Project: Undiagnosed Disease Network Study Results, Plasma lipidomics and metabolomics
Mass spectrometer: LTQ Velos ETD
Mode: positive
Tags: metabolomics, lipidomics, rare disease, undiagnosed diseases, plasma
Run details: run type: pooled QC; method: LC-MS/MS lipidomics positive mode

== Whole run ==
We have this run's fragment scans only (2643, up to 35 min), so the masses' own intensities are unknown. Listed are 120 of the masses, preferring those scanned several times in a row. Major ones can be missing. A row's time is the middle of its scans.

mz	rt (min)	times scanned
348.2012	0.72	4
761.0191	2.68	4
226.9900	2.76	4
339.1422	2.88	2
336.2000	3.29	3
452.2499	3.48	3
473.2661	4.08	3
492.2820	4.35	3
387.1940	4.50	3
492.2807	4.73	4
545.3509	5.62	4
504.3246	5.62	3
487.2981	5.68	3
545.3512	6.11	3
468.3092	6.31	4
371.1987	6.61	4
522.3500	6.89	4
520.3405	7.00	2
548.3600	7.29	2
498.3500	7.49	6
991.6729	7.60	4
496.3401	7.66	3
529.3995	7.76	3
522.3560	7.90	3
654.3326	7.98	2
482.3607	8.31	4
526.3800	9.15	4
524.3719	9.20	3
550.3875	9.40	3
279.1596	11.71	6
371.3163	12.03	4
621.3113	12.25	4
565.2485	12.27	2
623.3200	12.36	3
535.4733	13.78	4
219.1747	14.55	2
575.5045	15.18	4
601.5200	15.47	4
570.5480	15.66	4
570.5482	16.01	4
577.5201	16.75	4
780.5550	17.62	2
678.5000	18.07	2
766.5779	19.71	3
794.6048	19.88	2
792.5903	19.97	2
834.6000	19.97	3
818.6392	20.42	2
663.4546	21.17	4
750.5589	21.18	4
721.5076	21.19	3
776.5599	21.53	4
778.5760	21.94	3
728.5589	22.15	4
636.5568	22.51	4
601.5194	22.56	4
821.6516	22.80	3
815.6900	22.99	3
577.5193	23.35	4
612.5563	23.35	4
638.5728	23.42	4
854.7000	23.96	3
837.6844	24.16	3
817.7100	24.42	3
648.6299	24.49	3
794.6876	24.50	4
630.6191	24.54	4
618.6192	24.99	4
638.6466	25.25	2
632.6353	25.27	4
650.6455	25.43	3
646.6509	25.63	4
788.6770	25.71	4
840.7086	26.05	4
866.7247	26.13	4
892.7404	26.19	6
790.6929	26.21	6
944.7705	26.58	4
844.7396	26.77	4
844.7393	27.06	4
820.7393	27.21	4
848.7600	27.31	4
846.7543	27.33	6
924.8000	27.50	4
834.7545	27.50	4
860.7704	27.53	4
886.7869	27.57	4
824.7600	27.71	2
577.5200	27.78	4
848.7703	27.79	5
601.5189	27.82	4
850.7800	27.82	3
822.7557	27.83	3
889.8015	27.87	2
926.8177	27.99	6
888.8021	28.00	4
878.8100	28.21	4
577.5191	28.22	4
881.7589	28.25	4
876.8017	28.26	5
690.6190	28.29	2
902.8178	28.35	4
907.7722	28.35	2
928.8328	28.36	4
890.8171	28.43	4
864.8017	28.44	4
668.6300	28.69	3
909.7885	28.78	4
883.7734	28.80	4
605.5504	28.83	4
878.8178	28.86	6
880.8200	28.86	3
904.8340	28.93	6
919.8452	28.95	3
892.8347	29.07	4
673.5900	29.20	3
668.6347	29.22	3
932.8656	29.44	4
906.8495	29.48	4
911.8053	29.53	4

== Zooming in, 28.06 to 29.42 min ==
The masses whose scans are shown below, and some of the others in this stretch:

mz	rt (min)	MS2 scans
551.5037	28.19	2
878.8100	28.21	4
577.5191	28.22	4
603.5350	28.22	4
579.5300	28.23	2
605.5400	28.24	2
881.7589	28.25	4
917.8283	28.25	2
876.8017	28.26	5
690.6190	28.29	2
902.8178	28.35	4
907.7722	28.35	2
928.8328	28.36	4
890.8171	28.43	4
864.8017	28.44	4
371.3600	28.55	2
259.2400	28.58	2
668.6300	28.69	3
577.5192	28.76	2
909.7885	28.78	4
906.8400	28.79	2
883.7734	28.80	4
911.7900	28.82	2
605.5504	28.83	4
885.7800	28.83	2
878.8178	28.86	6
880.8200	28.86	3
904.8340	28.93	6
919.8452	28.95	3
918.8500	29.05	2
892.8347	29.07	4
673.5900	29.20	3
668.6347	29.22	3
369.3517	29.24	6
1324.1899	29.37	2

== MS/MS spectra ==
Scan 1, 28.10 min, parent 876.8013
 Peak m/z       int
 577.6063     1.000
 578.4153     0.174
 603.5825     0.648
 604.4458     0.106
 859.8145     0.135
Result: Tentative composition C55H106NO6+. A better scan would help confirm this. Much of the strong signal is not assigned to this ion.

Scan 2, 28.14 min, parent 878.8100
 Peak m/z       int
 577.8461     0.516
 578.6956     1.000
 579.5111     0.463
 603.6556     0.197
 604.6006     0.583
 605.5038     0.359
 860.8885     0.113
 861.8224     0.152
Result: Tentative composition C55H106NO6+. The selected precursor is its M+2 isotope peak.

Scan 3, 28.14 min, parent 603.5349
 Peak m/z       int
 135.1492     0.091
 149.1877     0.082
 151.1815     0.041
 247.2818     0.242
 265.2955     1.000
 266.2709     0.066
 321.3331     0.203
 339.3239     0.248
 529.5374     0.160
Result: Tentative composition C39H71O4+. Much of the strong signal is not assigned to this ion.

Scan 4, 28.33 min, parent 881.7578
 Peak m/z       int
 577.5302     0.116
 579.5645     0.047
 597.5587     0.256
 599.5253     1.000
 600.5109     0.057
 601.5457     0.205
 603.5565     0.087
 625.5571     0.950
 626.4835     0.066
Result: Tentative composition C55H102NaO6+.

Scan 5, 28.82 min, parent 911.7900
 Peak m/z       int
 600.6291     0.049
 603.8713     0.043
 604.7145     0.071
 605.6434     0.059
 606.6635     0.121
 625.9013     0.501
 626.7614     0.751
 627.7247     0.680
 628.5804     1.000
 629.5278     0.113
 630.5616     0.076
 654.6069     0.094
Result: Tentative composition C57H106NaO6+. The selected precursor is its M+2 isotope peak.

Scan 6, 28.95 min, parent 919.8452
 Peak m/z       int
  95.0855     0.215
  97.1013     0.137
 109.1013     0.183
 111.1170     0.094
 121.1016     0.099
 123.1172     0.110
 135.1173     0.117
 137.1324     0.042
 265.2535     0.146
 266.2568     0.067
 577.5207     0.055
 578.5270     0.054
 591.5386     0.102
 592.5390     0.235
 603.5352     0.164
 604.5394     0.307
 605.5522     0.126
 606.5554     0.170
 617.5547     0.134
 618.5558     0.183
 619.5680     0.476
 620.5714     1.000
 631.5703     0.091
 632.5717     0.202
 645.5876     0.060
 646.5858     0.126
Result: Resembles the [M+NH4]+ spectrum of TG 53:2 (m/z 890.8171); the precursor differs by +CH3N. That gives C57H107NO6 ([M+NH4]+). The formula is firmer than the structure.

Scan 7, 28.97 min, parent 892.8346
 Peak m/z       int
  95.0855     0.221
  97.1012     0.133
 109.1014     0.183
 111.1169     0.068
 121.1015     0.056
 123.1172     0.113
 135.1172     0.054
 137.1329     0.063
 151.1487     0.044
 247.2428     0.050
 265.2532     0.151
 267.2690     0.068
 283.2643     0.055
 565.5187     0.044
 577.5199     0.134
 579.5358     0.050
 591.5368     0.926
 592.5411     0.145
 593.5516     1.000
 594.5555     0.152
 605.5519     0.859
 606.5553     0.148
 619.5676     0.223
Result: Level 3: TG 53:1 | C56H106O6 | [M+NH4]+. Only the total of carbons and double bonds is known.

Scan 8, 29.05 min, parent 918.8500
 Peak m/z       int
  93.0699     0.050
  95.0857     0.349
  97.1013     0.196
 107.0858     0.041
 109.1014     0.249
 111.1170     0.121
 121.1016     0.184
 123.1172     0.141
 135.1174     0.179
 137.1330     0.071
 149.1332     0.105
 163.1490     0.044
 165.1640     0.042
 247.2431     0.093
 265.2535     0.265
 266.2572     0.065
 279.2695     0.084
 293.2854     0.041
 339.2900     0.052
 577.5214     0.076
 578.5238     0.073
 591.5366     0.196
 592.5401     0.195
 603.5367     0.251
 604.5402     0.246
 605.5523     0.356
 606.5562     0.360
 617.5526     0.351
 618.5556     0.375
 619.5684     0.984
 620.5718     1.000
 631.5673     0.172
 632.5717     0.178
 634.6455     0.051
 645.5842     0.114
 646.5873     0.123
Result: Lipid: TG 55:2 (C58H108O6, [M+NH4]+).

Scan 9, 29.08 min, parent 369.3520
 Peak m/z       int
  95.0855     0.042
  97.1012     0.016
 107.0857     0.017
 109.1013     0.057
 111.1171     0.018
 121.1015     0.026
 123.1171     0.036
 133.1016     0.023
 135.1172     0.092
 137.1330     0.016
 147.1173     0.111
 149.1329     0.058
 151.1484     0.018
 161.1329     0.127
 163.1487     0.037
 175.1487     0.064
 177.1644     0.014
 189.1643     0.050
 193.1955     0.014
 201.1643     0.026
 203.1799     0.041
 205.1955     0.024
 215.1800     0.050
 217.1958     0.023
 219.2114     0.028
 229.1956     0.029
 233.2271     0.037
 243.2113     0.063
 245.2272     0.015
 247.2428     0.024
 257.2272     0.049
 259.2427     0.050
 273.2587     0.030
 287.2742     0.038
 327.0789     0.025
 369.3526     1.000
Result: Ion formula C27H45+; adduct and structure open. Estimated probability 1.00. Class: Steroids and steroid derivatives.

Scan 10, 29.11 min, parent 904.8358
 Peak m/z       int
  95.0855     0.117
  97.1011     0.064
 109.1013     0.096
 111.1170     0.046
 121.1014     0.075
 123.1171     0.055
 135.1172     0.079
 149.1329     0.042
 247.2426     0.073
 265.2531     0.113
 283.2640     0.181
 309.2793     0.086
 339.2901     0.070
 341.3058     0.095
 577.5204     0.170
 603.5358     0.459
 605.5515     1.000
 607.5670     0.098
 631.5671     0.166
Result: Lipid: TG 54:2 (C57H106O6, [M+NH4]+). Only the total of carbons and double bonds is known.

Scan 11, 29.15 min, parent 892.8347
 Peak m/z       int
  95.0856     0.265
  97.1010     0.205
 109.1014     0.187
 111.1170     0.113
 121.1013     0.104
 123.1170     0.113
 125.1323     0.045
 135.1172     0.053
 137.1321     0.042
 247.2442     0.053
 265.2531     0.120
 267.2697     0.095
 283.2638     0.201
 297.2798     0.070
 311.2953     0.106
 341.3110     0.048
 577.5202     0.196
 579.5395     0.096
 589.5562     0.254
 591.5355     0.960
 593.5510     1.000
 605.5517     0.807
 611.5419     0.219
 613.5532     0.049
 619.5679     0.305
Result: Fragment formulas: 619.5679 C40H75O4+, 605.5517 C39H73O4+, 593.5510 C38H73O4+, 591.5355 C38H71O4+, 589.5562 C39H73O3+, 95.0856 C7H11+. [M+NH4]+ of TG 53:1, C56H106O6 (rule-based lipid annotation). Sum composition; the individual chains are not resolved.

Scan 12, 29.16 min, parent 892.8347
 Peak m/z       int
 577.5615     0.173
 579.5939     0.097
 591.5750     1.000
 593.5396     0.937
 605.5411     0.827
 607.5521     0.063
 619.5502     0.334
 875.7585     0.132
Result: Ion formula C56H110NO6+; adduct and structure open. Estimated probability 0.96. Class: Glycerolipids.

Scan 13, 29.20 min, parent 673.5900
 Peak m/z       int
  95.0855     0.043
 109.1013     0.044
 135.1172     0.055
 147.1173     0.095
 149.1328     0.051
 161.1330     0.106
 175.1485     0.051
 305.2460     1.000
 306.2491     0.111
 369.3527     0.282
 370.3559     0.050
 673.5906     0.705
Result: C45H78NaO2+; most likely C45H78O2 as [M+Na]+. No structure assigned. Estimated probability 0.97. Class: Steroids and steroid derivatives.

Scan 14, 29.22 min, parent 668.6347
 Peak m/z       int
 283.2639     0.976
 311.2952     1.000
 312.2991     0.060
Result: Comes out with scan 13, and the two masses fit one molecule, C45H78O2, as [M+Na]+ there and [M+NH4]+ here. That would make the ion C45H82NO2+.
Candidates for C45H78O2 [M+NH4]+, with the chance of each: CCCCCC=CCC=CCCCCCCCC(=O)OC1CCC2(C)C(CCC3C2CCC2(C)C(C(C)CCCC(C)C)CCC32)C1, p=28%; CCCCCCC=CCCCCCCCC(=O)OC1CCC2(C)C(=CCC3C2CCC2(C)C(C(C)CCC(CC)C(C)C)CCC32)C1, p=11%; CCCCCCCCCCCCCCCCC(=O)OC1CCC2(C)C(=CCC3C2CCC2(C)C(C(C)C=CC(C)C(C)C)CCC32)C1, p=6%; something else, p=55%

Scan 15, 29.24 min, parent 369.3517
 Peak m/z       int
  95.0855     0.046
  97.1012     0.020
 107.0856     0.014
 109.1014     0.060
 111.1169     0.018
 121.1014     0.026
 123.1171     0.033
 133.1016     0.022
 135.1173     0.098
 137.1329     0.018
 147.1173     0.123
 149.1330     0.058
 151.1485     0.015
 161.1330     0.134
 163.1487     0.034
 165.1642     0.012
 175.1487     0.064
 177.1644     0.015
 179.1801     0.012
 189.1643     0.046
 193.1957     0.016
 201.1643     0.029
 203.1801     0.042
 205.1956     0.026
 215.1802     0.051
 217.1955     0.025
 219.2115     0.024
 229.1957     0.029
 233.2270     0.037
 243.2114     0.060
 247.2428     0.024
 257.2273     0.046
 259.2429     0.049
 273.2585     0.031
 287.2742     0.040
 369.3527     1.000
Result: Ion formula C27H45+; adduct and structure open. Estimated probability 1.00. Class: Steroids and steroid derivatives.

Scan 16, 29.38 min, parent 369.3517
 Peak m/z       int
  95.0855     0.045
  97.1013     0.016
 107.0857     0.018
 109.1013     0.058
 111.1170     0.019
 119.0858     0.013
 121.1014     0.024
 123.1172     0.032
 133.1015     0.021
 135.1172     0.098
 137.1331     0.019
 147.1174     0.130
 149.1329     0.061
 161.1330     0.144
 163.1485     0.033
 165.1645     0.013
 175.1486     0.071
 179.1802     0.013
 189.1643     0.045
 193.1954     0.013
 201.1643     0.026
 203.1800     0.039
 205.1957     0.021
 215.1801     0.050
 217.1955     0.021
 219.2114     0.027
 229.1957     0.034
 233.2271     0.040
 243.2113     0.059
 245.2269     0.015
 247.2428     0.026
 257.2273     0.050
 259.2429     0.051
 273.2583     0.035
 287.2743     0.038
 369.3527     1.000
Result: Ion formula C27H45+; adduct and structure open. Estimated probability 1.00. Class: Steroids and steroid derivatives.

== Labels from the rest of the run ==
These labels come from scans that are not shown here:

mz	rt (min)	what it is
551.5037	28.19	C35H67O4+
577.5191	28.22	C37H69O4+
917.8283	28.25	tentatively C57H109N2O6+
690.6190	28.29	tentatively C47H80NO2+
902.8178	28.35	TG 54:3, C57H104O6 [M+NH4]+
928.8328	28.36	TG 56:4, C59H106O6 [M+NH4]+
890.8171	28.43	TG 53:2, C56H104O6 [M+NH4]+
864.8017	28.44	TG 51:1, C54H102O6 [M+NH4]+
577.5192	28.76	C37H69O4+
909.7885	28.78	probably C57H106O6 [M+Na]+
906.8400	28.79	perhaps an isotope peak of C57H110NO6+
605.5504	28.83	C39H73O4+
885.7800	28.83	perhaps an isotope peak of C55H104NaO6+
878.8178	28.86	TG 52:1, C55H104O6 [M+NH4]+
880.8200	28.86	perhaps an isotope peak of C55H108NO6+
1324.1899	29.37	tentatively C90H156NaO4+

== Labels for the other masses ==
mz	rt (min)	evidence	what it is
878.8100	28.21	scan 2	perhaps an isotope peak of C55H106NO6+
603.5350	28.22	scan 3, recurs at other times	tentatively C39H71O4+ (the spectrum may be mixed) (perhaps background, or a peak's tail)
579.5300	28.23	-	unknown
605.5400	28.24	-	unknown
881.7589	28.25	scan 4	tentatively C55H102NaO6+
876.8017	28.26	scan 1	tentatively C55H106NO6+ (the spectrum may be mixed)
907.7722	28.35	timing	probably [M+Na]+ of the molecule that gives 902.8178 (TG 54:3)
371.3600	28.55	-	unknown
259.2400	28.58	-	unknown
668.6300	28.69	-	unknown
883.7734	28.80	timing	probably [M+Na]+ of the molecule that gives 878.8178 (TG 52:1)
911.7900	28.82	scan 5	perhaps an isotope peak of C57H106NaO6+
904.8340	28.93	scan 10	TG 54:2, C57H106O6 [M+NH4]+
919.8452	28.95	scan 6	probably C57H107NO6 [M+NH4]+
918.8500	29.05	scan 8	TG 55:2, C58H108O6 [M+NH4]+
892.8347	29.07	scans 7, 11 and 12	TG 53:1, C56H106O6 [M+NH4]+
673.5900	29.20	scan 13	probably C45H78O2 [M+Na]+
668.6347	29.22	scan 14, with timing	probably [M+NH4]+ of the molecule that gives 673.5900 (C45H78O2)
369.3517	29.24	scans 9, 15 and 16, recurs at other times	C27H45+ (perhaps background, or a peak's tail)

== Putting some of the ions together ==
- At 28.35 min, 2 masses probably come from one molecule, TG 54:3 (C57H104O6): 902.8178 [M+NH4]+ and 907.7722 [M+Na]+.
- At 28.86 min, 2 masses probably come from one molecule, TG 52:1 (C55H104O6): 878.8178 [M+NH4]+ and 883.7734 [M+Na]+.
- At 29.20 min, 2 masses probably come from one molecule, C45H78O2: 673.5900 [M+Na]+ and 668.6347 [M+NH4]+.